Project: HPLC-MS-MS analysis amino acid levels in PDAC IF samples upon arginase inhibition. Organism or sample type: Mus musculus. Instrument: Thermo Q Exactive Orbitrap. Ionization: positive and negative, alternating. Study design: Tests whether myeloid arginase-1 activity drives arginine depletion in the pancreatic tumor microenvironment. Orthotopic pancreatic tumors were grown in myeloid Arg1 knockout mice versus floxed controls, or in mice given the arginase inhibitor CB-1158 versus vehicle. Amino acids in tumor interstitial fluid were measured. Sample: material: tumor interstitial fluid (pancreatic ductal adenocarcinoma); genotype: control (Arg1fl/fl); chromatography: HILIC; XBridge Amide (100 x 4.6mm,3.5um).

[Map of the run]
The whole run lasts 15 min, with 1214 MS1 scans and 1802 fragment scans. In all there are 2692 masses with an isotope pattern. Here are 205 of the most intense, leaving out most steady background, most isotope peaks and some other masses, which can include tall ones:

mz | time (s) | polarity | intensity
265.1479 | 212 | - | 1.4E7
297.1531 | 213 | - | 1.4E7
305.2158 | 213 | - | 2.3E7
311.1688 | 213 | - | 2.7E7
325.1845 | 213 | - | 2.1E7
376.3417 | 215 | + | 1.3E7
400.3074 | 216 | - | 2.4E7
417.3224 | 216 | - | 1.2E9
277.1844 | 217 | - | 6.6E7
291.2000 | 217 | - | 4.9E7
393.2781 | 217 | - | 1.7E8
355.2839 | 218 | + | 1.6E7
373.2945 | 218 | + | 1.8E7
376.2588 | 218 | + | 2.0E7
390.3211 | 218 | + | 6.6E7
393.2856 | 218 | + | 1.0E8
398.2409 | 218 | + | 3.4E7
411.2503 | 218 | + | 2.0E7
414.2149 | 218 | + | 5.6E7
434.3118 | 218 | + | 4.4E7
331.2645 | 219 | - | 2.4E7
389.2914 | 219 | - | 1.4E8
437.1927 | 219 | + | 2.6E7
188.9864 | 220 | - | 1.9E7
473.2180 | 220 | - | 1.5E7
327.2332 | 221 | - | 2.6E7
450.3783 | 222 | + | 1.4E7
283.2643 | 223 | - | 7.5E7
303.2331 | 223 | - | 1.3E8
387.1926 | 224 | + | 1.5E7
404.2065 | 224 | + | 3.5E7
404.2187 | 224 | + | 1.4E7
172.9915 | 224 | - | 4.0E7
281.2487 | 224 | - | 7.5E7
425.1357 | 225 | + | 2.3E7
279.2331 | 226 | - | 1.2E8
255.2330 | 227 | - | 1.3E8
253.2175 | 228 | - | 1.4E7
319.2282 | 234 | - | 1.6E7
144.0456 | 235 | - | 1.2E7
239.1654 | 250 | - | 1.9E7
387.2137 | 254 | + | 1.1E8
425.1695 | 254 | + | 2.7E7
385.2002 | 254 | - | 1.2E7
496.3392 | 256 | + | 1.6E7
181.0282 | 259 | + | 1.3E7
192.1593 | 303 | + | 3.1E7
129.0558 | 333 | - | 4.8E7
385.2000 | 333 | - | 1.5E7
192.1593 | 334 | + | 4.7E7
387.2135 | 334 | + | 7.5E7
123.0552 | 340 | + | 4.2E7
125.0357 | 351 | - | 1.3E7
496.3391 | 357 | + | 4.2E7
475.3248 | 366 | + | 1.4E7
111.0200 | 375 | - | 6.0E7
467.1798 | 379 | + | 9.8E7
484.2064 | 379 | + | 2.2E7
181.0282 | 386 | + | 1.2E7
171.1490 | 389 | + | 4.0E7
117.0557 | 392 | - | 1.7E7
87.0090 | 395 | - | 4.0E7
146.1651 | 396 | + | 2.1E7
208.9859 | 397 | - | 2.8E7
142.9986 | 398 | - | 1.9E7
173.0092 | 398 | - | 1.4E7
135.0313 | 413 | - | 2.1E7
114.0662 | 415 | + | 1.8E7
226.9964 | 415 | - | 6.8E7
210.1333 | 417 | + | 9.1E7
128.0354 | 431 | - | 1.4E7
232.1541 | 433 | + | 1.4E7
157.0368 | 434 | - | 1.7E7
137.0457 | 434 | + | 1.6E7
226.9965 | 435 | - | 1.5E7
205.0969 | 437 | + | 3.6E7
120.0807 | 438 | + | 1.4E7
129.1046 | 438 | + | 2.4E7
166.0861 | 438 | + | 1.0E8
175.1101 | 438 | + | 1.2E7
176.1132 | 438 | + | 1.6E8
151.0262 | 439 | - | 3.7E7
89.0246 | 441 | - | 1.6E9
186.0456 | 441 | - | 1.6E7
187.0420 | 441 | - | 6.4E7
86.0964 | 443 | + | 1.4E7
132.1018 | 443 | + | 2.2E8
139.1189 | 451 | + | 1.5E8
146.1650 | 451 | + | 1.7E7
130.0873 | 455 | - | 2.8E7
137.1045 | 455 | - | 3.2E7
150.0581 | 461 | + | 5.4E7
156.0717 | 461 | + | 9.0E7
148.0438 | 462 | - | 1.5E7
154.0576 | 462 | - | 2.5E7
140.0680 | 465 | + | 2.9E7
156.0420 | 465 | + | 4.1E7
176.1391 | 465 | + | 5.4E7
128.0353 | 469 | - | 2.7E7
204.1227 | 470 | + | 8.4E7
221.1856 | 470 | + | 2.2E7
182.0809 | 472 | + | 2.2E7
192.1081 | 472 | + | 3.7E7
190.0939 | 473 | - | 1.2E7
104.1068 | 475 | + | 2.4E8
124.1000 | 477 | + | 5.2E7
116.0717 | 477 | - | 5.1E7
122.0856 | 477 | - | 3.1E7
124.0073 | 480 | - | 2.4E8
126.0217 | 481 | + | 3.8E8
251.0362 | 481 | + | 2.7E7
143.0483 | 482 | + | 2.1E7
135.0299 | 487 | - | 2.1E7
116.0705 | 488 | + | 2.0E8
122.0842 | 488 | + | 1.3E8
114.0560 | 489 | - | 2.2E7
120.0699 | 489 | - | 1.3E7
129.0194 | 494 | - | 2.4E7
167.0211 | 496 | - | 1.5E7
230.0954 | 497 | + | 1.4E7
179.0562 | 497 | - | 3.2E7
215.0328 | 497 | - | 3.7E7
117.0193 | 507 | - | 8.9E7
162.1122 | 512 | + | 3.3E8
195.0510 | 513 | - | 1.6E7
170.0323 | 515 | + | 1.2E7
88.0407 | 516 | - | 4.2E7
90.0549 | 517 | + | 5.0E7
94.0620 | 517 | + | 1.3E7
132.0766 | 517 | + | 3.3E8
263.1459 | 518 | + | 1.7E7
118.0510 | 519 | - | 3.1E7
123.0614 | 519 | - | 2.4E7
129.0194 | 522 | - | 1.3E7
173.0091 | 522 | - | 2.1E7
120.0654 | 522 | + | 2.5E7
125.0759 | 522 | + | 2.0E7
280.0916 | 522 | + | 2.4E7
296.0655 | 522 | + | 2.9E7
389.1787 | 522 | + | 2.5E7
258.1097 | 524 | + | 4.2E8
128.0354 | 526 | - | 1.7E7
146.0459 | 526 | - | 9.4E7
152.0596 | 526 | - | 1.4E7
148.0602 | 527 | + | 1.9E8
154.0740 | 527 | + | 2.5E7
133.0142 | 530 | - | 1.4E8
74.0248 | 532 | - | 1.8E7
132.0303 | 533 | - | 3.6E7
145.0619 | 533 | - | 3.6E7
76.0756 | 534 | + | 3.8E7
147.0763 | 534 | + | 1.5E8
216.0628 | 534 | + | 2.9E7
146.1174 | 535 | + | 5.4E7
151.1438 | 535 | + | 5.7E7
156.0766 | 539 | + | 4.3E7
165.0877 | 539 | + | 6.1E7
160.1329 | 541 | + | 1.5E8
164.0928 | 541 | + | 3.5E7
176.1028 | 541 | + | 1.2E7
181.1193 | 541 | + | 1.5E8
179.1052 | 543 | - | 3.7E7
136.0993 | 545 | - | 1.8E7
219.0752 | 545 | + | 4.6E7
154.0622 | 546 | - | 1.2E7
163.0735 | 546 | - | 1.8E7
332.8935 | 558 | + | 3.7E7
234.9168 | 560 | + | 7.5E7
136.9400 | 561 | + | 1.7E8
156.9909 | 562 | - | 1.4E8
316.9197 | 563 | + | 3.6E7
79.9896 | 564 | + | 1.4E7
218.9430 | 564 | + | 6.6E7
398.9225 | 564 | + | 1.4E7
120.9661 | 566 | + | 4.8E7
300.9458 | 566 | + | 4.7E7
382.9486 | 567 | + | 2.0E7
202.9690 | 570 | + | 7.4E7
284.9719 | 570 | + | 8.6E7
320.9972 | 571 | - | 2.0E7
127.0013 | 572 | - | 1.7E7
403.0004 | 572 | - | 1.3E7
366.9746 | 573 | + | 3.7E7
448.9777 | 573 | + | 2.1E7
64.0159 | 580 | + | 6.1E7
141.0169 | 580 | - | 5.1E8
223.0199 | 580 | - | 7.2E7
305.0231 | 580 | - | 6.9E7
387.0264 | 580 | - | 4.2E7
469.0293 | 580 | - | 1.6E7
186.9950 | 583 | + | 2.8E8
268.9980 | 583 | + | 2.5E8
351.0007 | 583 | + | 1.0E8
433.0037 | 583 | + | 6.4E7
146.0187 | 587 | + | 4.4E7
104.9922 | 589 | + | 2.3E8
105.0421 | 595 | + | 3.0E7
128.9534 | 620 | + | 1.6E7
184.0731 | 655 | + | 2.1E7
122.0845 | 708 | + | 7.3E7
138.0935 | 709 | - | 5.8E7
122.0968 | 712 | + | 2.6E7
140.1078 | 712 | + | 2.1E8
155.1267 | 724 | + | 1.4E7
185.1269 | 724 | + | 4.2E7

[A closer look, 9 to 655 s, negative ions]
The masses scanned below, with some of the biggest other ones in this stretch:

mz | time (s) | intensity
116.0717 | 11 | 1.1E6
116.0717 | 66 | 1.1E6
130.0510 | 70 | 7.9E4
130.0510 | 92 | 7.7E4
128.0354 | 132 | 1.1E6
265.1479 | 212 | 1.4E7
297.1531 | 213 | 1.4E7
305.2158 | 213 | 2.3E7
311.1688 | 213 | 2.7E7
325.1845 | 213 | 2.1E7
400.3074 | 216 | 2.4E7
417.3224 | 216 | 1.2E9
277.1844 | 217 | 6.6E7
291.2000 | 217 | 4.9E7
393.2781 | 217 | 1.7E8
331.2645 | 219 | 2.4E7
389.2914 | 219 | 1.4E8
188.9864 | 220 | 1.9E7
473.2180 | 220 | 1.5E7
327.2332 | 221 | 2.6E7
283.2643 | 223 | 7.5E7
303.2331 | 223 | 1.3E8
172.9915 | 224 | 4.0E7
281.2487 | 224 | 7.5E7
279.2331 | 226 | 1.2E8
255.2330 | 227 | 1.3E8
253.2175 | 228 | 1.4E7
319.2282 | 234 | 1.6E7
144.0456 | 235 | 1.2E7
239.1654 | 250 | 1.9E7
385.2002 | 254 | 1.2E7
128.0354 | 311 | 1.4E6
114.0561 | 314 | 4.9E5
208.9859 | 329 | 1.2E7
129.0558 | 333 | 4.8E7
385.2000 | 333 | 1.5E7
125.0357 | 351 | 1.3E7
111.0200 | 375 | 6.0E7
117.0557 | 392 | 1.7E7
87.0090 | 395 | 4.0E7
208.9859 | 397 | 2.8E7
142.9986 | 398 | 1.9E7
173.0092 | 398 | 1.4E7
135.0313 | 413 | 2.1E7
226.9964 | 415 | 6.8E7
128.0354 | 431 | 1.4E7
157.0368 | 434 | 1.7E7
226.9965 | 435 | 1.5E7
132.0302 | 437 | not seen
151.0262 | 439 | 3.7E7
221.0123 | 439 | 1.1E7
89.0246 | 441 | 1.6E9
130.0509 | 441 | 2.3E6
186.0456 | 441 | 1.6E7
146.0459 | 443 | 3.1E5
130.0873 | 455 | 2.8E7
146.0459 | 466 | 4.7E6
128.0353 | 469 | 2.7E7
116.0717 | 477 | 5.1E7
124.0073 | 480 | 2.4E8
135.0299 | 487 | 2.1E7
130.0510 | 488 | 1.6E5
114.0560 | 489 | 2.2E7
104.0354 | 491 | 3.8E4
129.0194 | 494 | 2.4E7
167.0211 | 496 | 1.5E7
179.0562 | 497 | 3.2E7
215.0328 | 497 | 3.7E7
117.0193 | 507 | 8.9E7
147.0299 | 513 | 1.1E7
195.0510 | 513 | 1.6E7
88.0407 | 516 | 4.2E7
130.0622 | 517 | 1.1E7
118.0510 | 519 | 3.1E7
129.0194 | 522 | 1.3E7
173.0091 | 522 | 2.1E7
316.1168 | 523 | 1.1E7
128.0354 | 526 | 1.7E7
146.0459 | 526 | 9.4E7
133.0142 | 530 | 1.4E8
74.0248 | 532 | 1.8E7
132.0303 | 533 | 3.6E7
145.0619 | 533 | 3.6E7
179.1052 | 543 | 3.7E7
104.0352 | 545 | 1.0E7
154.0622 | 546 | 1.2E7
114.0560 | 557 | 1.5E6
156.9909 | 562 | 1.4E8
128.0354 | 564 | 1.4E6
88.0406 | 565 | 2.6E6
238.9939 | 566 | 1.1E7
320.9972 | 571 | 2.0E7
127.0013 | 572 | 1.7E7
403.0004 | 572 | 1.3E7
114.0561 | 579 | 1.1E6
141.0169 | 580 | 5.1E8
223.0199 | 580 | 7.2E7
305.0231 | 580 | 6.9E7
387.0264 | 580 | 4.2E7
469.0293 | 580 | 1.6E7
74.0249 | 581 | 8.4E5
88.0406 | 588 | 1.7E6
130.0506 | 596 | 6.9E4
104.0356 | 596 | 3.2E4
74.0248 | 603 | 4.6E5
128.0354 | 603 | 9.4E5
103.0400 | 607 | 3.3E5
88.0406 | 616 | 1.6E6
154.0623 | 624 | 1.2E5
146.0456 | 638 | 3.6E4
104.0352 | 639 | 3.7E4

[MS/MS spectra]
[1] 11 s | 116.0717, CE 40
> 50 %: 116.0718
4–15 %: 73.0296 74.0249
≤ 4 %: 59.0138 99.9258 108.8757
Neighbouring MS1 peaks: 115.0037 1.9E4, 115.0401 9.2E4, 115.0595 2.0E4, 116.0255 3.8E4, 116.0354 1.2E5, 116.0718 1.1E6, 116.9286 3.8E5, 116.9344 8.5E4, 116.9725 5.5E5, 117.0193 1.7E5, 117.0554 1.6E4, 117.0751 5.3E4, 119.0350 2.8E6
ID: The ion is C5H10NO2-.
Assigned peaks:
- 59.0138: C2H3O2- loss of C3H7N
- 73.0296: C3H5O2- loss of C2H5N
- 74.0249: C2H4NO2- loss of C3H6
- 116.0718: precursor

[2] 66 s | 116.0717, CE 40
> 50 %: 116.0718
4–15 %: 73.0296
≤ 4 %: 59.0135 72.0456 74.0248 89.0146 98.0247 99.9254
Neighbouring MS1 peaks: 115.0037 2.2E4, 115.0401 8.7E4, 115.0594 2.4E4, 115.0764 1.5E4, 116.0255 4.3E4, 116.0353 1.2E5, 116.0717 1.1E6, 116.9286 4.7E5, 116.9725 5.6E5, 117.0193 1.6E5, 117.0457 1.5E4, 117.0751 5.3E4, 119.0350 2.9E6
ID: The ion is C5H10NO2-. Class: Carboxylic acids and derivatives.
Assigned peaks:
- 59.0135: C2H3O2- loss of C3H7N
- 72.0456: C3H6NO- loss of C2H4O
- 73.0296: C3H5O2- loss of C2H5N
- 74.0248: C2H4NO2- loss of C3H6
- 116.0718: precursor

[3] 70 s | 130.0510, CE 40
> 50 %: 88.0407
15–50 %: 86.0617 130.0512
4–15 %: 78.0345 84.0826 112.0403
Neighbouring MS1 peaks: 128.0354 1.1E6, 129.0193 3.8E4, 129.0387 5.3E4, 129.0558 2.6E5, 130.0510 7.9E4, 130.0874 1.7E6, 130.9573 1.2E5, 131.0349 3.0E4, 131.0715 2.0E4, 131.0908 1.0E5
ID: The ion is C5H8NO3-. Class: Carboxylic acids and derivatives.
Assigned peaks:
- 86.0617: C4H8NO- loss of CO2
- 88.0407: C3H6NO2- loss of C2H2O
- 112.0403: C5H6NO2- loss of H2O
- 130.0512: precursor

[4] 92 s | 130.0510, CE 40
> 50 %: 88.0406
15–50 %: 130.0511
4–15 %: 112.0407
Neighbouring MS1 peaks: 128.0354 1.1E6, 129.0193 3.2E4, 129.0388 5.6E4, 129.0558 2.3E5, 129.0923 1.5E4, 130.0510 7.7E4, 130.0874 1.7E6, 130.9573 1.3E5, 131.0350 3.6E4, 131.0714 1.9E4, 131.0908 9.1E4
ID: The ion is C5H8NO3-. Class: Carboxylic acids and derivatives.
Assigned peaks:
- 88.0406: C3H6NO2- loss of C2H2O
- 112.0407: C5H6NO2- loss of H2O
- 130.0511: precursor

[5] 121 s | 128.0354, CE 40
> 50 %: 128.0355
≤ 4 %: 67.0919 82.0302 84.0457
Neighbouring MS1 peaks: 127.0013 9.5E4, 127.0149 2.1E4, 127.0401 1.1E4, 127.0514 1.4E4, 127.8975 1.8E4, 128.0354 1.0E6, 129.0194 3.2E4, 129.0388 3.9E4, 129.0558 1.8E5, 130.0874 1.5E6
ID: The ion is C5H6NO3-.
Assigned peaks:
- 82.0302: C4H4NO- loss of CH2O2
- 84.0457: C4H6NO- loss of CO2
- 128.0355: precursor

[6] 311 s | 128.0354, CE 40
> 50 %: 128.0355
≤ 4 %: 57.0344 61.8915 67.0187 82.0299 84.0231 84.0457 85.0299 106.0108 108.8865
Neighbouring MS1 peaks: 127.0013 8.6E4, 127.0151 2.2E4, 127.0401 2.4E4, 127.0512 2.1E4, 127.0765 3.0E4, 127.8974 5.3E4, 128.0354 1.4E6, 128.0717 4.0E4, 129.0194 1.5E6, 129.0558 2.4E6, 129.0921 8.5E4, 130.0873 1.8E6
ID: The ion is C5H6NO3-.
Assigned peaks:
- 57.0344: C3H5O- loss of C2HNO2
- 67.0187: C4H3O- loss of CH3NO2
- 82.0299: C4H4NO- loss of CH2O2
- 84.0457: C4H6NO- loss of CO2
- 85.0299: C4H5O2- loss of HNCO
- 128.0355: precursor

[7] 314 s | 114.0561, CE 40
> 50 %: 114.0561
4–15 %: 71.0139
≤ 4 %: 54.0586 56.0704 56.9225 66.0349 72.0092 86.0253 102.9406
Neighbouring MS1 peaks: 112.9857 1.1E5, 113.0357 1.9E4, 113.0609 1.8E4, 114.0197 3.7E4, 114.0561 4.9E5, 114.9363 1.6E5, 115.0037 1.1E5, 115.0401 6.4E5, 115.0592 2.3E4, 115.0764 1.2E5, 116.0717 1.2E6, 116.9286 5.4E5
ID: Likely formula C5H9NO2 ([M-H]-, ion C5H8NO2-).
Assigned peaks:
- 66.0349: C4H4N- loss of CH4O2
- 71.0139: C3H3O2- loss of C2H5N
- 72.0092: C2H2NO2- loss of C3H6
- 86.0253: C3H4NO2- loss of C2H4
- 114.0561: precursor
Structure candidates for C5H9NO2 [M-H]-, most likely first:
- Proline, O=C(O)C1CCCN1: 0.24
- 4-methylazetidine-2-carboxylic acid, CC1CC(C(=O)O)N1: 0.10
- 3-aminocyclobutane-1-carboxylic acid, NC1CC(C(=O)O)C1: 0.08
- Allylglycine, C=CCC(N)C(=O)O: 0.03
- other: 0.55

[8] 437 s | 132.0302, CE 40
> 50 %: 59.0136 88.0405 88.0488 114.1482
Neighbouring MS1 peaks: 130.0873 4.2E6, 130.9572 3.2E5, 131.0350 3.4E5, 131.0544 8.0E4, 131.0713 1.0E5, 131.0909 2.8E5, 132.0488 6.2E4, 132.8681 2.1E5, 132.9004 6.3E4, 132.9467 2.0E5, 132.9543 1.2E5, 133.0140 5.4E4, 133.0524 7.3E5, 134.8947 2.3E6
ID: Likely formula C4H7NO4 ([M-H]-, ion C4H6NO4-).
Assigned peaks:
- 59.0136: C2H3O2- loss of C2H3NO2
- 88.0405: C3H6NO2- loss of CO2
Structure candidates for C4H7NO4 [M-H]-, most likely first:
- Iminodiacetic acid, O=C(O)CNCC(=O)O: 0.37
- Aspartic acid, NC(CC(=O)O)C(=O)O: 0.15
- 4-amino-2-hydroxy-3-oxobutanoic acid, NCC(=O)C(O)C(=O)O: 0.05
- other: 0.43

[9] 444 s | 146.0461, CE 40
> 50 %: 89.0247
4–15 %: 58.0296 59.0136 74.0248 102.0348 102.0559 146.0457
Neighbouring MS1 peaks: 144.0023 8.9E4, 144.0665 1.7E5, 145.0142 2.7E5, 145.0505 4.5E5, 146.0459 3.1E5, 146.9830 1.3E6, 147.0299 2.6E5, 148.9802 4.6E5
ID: Likely formula C5H9NO4 ([M-H]-, ion C5H8NO4-).
Assigned peaks:
- 58.0296: C2H4NO- loss of C3H4O3
- 59.0136: C2H3O2- loss of C3H5NO2
- 74.0248: C2H4NO2- loss of C3H4O2
- 89.0247: C3H5O3- loss of C2H3NO
- 102.0559: C4H8NO2- loss of CO2
- 146.0457: precursor

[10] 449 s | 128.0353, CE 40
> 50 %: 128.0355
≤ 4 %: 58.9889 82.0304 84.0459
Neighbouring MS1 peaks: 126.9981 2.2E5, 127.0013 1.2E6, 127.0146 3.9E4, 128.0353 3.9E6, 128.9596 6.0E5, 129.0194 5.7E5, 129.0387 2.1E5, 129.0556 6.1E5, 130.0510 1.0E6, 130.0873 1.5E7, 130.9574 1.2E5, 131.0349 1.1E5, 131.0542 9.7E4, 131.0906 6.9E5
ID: The ion is C5H6NO3-.
Assigned peaks:
- 82.0304: C4H4NO- loss of CH2O2
- 84.0459: C4H6NO- loss of CO2
- 128.0355: precursor

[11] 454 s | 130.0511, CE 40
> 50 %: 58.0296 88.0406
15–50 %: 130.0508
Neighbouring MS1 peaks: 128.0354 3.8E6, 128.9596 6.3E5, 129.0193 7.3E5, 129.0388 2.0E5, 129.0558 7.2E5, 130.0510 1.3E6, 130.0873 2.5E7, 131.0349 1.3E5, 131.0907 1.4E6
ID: The ion is C5H8NO3-.
Assigned peaks:
- 58.0296: C2H4NO- loss of C3H4O2
- 88.0406: C3H6NO2- loss of C2H2O
- 130.0508: precursor

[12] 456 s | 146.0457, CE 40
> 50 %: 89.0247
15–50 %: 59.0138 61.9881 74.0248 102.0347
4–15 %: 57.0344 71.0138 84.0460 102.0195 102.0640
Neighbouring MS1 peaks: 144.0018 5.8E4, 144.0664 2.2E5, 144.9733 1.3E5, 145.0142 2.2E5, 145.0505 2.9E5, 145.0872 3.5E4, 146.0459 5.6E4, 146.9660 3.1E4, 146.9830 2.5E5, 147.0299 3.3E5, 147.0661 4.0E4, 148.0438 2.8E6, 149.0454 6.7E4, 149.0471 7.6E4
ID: The ion is C5H8NO4-.
Assigned peaks:
- 57.0344: C3H5O- loss of C2H3NO3
- 59.0138: C2H3O2- loss of C3H5NO2
- 71.0138: C3H3O2- loss of C2H5NO2
- 74.0248: C2H4NO2- loss of C3H4O2
- 84.0460: C4H6NO- loss of CH2O3
- 89.0247: C3H5O3- loss of C2H3NO
- 102.0195: C3H4NO3- loss of C2H4O

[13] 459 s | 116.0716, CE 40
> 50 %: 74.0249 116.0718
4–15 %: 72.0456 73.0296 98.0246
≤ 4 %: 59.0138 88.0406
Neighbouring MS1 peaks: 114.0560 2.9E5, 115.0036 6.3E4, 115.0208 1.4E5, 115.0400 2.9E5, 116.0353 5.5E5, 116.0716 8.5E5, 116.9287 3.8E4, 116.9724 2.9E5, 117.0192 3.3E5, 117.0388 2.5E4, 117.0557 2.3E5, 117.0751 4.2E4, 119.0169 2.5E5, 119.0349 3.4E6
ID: The ion is C5H10NO2-. Class: Carboxylic acids and derivatives.
Assigned peaks:
- 59.0138: C2H3O2- loss of C3H7N
- 72.0456: C3H6NO- loss of C2H4O
- 73.0296: C3H5O2- loss of C2H5N
- 74.0249: C2H4NO2- loss of C3H6
- 88.0406: C3H6NO2- loss of C2H4
- 116.0718: precursor

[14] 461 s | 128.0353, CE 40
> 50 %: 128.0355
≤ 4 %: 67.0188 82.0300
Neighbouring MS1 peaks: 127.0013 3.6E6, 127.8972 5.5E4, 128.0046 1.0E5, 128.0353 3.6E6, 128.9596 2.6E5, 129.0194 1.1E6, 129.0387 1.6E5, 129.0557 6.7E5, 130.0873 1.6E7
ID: The ion is C5H6NO3-.
Assigned peaks:
- 67.0188: C4H3O- loss of CH3NO2
- 82.0300: C4H4NO- loss of CH2O2
- 128.0355: precursor

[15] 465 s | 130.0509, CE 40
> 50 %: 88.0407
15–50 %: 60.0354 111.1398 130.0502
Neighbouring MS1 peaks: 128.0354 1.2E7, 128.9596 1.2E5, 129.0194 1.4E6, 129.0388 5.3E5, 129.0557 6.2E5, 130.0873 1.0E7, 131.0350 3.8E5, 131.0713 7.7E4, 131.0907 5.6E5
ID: The ion is C5H8NO3-.
Assigned peaks:
- 88.0407: C3H6NO2- loss of C2H2O
- 130.0502: precursor

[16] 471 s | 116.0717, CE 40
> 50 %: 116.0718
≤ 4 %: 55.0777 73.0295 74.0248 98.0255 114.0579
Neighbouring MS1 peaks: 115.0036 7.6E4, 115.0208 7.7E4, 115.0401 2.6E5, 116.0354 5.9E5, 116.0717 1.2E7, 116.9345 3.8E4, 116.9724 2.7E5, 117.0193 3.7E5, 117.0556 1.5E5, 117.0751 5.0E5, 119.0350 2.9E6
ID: The ion is C5H10NO2-.
Assigned peaks:
- 73.0295: C3H5O2- loss of C2H5N
- 74.0248: C2H4NO2- loss of C3H6
- 116.0718: precursor

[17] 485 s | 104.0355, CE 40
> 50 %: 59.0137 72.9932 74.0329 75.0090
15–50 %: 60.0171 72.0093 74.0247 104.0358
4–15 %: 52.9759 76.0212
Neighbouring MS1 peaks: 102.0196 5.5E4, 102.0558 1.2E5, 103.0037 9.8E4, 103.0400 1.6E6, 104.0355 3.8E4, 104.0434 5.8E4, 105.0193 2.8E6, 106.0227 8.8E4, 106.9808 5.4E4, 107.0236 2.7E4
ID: Likely formula C3H7NO3 ([M-H]-, ion C3H6NO3-).
Assigned peaks:
- 59.0137: C2H3O2- loss of CH3NO
- 72.0093: C2H2NO2- loss of CH4O
- 72.9932: C2HO3- loss of CH5N
- 74.0247: C2H4NO2- loss of CH2O
- 75.0090: C2H3O3- loss of CH3N
- 104.0358: precursor

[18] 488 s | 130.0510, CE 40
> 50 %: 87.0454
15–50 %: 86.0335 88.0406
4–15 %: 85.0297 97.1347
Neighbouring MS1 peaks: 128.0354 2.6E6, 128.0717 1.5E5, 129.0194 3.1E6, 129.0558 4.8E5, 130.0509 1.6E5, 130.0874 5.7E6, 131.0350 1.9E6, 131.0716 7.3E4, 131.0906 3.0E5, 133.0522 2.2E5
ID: The ion is C5H8NO3-.
Assigned peaks:
- 85.0297: C4H5O2- loss of CH3NO
- 87.0454: C4H7O2- loss of HNCO
- 88.0406: C3H6NO2- loss of C2H2O

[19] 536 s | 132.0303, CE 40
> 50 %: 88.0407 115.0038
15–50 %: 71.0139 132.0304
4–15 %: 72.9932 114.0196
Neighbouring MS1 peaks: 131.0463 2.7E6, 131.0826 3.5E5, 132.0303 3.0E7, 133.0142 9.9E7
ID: [M-H]- of C4H7NO4: Aspartic acid, NC(CC(=O)O)C(=O)O.
Assigned peaks:
- 71.0139: C3H3O2- loss of CH3NO2
- 72.9932: C2HO3- loss of C2H5NO
- 88.0407: C3H6NO2- loss of CO2
- 114.0196: C4H4NO3- loss of H2O
- 115.0038: C4H3O4- loss of NH3
- 132.0304: precursor
Structure candidates for C4H7NO4 [M-H]-, most likely first:
- Aspartic acid, NC(CC(=O)O)C(=O)O: 0.95
- other: 0.05

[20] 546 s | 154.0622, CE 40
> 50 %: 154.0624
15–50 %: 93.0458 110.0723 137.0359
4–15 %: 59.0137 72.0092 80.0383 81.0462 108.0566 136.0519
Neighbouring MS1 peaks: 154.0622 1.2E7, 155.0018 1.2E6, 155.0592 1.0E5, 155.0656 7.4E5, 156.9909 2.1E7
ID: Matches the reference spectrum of histidine. Formula C6H9N3O2, ion [M-H]-, structure NC(Cc1cnc[nH]1)C(=O)O.
Assigned peaks:
- 72.0092: C2H2NO2- loss of C4H6N2
- 81.0462: C4H5N2- from *Cc1cnc[nH]1
- 93.0458: C5H5N2- loss of CH3NO2
- 108.0566: C5H6N3- loss of CH2O2
- 110.0723: C5H8N3- loss of CO2
- 136.0519: C6H6N3O- loss of H2O
- 137.0359: C6H5N2O2- loss of NH3
- 154.0624: precursor

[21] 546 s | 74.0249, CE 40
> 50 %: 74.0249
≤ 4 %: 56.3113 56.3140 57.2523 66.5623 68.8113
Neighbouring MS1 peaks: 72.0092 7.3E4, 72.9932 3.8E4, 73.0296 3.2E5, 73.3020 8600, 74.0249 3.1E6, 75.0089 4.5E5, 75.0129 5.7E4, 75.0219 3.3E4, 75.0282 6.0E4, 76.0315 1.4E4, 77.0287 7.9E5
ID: The ion is C2H4NO2-. Possibly formed in the source.

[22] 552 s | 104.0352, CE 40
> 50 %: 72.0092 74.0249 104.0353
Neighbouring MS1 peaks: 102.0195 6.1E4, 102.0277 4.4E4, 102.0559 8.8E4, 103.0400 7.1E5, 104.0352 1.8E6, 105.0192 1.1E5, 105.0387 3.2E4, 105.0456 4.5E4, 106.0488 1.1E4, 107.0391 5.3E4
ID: [M-H]- of C3H7NO3; a weak lead is SERINE, NC(CO)C(=O)O or something close to it.
Assigned peaks:
- 72.0092: C2H2NO2- loss of CH4O
- 74.0249: C2H4NO2- loss of CH2O
- 104.0353: precursor
Structure candidates for C3H7NO3 [M-H]-, most likely first:
- SERINE, NC(CO)C(=O)O: 0.48
- 2,3-dihydroxypropanamide, NC(=O)C(O)CO: 0.10
- N,2-dihydroxy-N-methylacetamide, CN(O)C(=O)CO (in silico): 0.03
- other: 0.39

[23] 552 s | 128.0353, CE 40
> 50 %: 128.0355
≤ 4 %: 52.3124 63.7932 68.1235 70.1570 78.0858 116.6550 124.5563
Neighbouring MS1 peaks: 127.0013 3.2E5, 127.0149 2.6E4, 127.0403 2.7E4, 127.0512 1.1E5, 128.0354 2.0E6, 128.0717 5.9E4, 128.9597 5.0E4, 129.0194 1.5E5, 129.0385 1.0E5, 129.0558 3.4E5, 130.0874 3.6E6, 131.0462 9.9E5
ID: Best ion formula, uncertain: C5H6NO3-. This scan alone may not settle the call.

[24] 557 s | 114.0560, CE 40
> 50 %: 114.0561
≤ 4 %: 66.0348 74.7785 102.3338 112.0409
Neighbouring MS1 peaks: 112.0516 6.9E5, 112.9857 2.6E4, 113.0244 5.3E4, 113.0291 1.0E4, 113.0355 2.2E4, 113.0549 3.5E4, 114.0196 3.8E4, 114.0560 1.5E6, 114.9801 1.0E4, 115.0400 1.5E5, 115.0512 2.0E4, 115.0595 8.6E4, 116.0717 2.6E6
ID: The ion is C5H8NO2-. This scan alone may not settle the call.

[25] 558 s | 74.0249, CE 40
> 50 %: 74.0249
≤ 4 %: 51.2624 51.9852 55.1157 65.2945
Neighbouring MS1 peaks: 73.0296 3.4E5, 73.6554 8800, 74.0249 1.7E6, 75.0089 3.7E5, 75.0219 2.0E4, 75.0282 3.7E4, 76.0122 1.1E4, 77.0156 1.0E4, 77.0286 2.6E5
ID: Best ion formula, uncertain: C2H4NO2-. Possibly formed in the source.

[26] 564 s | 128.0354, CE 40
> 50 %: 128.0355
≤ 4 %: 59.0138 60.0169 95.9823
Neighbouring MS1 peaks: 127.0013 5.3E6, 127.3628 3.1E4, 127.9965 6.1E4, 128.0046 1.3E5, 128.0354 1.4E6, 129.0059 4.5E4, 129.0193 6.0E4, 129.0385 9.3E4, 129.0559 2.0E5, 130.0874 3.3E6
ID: The ion is C5H6NO3-. Another ion of the same compound would help confirm this.

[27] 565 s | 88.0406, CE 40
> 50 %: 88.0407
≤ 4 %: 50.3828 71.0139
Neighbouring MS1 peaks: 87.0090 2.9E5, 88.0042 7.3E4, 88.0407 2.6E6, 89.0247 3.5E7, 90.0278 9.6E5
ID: Best ion formula, uncertain: C3H6NO2-. Possibly formed in the source.
Assigned peaks:
- 71.0139: C3H3O2- loss of NH3
- 88.0407: precursor

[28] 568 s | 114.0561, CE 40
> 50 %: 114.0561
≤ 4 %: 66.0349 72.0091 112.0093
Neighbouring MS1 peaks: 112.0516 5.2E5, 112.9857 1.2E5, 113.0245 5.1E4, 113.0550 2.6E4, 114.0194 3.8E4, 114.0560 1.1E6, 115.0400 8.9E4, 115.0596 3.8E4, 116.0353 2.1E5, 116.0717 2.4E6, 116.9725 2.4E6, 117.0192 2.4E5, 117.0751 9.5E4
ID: Likely formula C5H9NO2 ([M-H]-, ion C5H8NO2-).
Assigned peaks:
- 66.0349: C4H4N- loss of CH4O2
- 72.0091: C2H2NO2- loss of C3H6
- 114.0561: precursor
Structure candidates for C5H9NO2 [M-H]-, most likely first:
- 2-(2-methyloxiran-2-yl)acetamide, CC1(CC(N)=O)CO1: 0.07
- 3-ethyl-1-hydroxyazetidin-2-one, CCC1CN(O)C1=O: 0.03
- other: 0.90

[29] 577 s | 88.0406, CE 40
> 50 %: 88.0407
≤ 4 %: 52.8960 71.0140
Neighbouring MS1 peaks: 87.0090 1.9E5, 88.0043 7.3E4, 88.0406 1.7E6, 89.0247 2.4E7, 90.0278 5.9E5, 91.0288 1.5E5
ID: The ion is C3H6NO2-. Possibly formed in the source.
Assigned peaks:
- 71.0140: C3H3O2- loss of NH3
- 88.0407: precursor

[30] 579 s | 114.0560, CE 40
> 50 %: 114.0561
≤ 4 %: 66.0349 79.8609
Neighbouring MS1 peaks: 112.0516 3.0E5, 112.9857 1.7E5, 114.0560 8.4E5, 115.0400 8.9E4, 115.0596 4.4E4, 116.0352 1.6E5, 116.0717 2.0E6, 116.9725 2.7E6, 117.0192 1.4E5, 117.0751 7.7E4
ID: Likely formula C5H9NO2 ([M-H]-, ion C5H8NO2-). This scan alone may not settle the call.
Assigned peaks:
- 66.0349: C4H4N- loss of CH4O2
- 114.0561: precursor

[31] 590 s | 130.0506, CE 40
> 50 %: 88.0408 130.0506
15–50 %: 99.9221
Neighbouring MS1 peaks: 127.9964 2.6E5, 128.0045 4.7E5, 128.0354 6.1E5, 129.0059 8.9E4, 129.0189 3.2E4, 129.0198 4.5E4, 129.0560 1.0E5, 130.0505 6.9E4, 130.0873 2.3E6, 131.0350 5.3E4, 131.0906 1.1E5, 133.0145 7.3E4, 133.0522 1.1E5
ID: The ion is C5H8NO3-. This scan alone may not settle the call. The spectrum may be mixed.
Assigned peaks:
- 88.0408: C3H6NO2- loss of C2H2O
- 130.0506: precursor

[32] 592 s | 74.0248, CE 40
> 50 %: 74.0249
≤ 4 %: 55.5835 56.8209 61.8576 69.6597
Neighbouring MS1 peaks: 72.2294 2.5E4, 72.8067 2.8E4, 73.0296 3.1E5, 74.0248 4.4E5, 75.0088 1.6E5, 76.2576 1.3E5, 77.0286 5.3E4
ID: Best ion formula, uncertain: C2H4NO2-. Possibly formed in the source.

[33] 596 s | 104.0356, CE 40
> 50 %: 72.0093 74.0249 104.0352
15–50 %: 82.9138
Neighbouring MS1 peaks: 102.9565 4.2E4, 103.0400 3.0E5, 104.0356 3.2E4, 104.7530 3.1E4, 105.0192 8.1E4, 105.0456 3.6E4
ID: Likely formula C3H7NO3 ([M-H]-, ion C3H6NO3-).
Assigned peaks:
- 72.0093: C2H2NO2- loss of CH4O
- 74.0249: C2H4NO2- loss of CH2O
- 104.0352: precursor
Structure candidates for C3H7NO3 [M-H]-, most likely first:
- SERINE, NC(CO)C(=O)O: 0.41
- 2,3-dihydroxypropanamide, NC(=O)C(O)CO: 0.08
- 2-(hydroxymethoxy)acetamide, NC(=O)COCO: 0.04
- other: 0.47

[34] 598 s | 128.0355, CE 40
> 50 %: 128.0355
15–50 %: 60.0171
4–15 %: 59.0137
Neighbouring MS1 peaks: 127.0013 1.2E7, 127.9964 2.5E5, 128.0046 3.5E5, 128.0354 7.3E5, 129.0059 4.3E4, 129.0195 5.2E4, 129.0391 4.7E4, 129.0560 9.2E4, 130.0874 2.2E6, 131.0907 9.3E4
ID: Best ion formula, uncertain: C5H6NO3-.

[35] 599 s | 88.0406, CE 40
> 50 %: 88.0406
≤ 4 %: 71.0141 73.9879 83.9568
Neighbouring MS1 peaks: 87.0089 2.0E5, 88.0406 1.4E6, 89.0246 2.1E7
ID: Best ion formula, uncertain: C3H6NO2-.

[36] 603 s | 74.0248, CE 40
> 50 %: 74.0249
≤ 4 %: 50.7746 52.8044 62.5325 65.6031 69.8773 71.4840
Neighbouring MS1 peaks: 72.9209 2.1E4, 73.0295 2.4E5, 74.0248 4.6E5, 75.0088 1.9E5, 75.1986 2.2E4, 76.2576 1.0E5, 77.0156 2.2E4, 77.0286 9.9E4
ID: Best ion formula, uncertain: C2H4NO2-. Possibly formed in the source.

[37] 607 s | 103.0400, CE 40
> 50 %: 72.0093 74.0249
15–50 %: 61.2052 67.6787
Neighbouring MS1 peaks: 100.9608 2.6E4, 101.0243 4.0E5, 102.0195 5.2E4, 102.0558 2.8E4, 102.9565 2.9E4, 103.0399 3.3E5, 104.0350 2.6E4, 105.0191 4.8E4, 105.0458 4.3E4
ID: Likely formula C4H8O3 ([M-H]-, ion C4H7O3-). Much of the strong signal is not assigned to this ion.

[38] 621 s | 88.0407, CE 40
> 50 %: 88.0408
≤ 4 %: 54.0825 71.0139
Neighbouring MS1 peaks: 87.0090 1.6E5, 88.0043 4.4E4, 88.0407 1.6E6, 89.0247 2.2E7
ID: The ion is C3H6NO2-. Possibly formed in the source.
Assigned peaks:
- 71.0139: C3H3O2- loss of NH3
- 88.0408: precursor

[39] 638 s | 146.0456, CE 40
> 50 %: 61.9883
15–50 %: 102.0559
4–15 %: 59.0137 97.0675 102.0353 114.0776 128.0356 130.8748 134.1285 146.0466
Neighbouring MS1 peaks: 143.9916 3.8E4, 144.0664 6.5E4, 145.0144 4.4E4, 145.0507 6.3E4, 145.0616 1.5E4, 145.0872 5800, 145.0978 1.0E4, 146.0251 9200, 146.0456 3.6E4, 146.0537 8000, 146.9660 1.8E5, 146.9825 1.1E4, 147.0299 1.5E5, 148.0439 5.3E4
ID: The ion is C5H8NO4-.
Assigned peaks:
- 59.0137: C2H3O2- loss of C3H5NO2
- 102.0559: C4H8NO2- loss of CO2
- 128.0356: C5H6NO3- loss of H2O
- 146.0466: precursor

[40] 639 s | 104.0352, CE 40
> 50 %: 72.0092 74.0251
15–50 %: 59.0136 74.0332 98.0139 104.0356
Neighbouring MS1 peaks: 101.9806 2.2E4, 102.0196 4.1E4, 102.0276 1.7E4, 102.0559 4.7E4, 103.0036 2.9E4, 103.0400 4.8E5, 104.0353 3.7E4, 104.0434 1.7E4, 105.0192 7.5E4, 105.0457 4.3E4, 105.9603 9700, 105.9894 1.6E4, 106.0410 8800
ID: Likely formula C3H7NO3 ([M-H]-, ion C3H6NO3-).
Assigned peaks:
- 59.0136: C2H3O2- loss of CH3NO
- 72.0092: C2H2NO2- loss of CH4O
- 74.0251: C2H4NO2- loss of CH2O
- 104.0356: precursor
Structure candidates for C3H7NO3 [M-H]-, most likely first:
- SERINE, NC(CO)C(=O)O: 0.23
- 2,3-dihydroxypropanamide, NC(=O)C(O)CO: 0.23
- 2-hydroxy-2-methoxyacetamide, COC(O)C(N)=O: 0.08
- N-hydroxy-N-(hydroxymethyl)acetamide, CC(=O)N(O)CO: 0.04
- other: 0.42

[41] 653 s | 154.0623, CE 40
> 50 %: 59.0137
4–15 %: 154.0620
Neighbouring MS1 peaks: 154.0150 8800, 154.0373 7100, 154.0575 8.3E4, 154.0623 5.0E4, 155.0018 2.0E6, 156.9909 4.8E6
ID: The ion is C6H8N3O2-.
Assigned peaks:
- 59.0137: C2H3O2- loss of C4H5N3
- 154.0620: precursor

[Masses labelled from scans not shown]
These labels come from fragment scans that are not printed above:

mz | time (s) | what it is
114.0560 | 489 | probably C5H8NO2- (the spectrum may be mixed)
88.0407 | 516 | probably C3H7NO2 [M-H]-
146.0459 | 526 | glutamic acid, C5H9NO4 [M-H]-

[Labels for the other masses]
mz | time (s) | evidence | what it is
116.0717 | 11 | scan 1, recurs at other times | C5H10NO2- (perhaps background, or a peak's tail)
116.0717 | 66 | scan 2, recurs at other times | C5H10NO2- (perhaps background, or a peak's tail)
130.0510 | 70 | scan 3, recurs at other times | C5H8NO3- (perhaps background, or a peak's tail)
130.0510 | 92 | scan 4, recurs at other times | C5H8NO3- (perhaps background, or a peak's tail)
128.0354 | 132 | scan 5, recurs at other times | C5H6NO3- (perhaps background, or a peak's tail)
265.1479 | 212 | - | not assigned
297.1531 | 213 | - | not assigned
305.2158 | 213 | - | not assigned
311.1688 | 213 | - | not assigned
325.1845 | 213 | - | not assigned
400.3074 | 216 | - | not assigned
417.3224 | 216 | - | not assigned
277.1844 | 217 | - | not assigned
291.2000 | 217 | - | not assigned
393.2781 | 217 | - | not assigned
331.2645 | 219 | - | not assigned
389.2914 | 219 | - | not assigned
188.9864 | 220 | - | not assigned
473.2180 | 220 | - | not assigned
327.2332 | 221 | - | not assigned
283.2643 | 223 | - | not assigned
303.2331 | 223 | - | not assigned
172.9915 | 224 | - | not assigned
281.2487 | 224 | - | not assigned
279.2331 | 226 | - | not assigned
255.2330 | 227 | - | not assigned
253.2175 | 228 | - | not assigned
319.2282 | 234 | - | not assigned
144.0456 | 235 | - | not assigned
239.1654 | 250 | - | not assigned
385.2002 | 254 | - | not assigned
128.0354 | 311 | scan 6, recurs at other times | C5H6NO3- (perhaps background, or a peak's tail)
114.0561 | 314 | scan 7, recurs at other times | probably C5H9NO2 [M-H]- (perhaps background, or a peak's tail)
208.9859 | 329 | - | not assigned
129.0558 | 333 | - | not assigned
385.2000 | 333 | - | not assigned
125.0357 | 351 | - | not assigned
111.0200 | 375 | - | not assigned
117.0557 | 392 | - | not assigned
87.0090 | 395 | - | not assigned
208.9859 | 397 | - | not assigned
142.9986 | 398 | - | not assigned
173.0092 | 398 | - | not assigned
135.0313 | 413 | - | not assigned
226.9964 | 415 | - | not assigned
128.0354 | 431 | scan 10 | C5H6NO3-
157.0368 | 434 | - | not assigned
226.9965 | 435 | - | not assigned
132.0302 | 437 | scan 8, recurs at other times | probably C4H7NO4 [M-H]- (not in the survey scan, so doubtful) (perhaps background, or a peak's tail)
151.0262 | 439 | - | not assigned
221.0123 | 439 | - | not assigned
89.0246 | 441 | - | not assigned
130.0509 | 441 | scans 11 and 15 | C5H8NO3-
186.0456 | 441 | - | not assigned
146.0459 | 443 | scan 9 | probably C5H9NO4 [M-H]-
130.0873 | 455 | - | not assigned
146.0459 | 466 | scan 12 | C5H8NO4-
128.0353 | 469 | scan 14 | C5H6NO3-
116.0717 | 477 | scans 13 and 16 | C5H10NO2-
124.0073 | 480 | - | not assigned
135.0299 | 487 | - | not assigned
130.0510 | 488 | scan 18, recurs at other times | C5H8NO3- (perhaps background, or a peak's tail)
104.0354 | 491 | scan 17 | probably C3H7NO3 [M-H]-
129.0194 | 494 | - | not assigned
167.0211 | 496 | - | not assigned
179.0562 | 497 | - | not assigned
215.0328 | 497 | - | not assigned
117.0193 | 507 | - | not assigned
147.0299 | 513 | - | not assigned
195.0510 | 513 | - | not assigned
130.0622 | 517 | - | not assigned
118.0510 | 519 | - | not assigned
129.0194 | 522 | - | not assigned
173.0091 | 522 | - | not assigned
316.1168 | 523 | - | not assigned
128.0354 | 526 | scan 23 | tentatively C5H6NO3-
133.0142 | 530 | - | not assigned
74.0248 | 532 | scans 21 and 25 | probably C2H4NO2-
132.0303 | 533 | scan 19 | Aspartic acid, C4H7NO4 [M-H]-
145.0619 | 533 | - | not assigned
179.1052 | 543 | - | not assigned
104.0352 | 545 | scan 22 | tentatively SERINE or an isomer, C3H7NO3 [M-H]-
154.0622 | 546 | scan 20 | putatively histidine, C6H9N3O2 [M-H]-
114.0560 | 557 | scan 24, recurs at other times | probably C5H8NO2- (perhaps background, or a peak's tail)
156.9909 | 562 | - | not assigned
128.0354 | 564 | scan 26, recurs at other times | probably C5H6NO3- (perhaps background, or a peak's tail)
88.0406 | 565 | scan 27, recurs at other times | tentatively C3H6NO2- (perhaps background, or a peak's tail)
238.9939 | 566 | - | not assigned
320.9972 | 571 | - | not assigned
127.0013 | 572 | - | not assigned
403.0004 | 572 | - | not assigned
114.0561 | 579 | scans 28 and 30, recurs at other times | probably C5H9NO2 [M-H]- (perhaps background, or a peak's tail)
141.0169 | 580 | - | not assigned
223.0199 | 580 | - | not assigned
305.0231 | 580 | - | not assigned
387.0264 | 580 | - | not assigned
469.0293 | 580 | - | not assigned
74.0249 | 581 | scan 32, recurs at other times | tentatively C2H4NO2- (perhaps background, or a peak's tail)
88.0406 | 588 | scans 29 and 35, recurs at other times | probably C3H6NO2- (perhaps background, or a peak's tail)
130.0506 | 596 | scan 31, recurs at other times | probably C5H8NO3- (the spectrum may be mixed) (perhaps background, or a peak's tail)
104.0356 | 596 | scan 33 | probably C3H7NO3 [M-H]-
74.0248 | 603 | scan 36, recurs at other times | tentatively C2H4NO2- (perhaps background, or a peak's tail)
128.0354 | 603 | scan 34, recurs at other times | tentatively C5H6NO3- (perhaps background, or a peak's tail)
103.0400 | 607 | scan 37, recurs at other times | probably C4H8O3 [M-H]- (the spectrum may be mixed) (perhaps background, or a peak's tail)
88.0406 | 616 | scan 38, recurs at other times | probably C3H6NO2- (perhaps background, or a peak's tail)
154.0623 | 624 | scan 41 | C6H8N3O2-
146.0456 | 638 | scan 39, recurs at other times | C5H8NO4- (perhaps background, or a peak's tail)
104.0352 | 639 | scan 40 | probably C3H7NO3 [M-H]-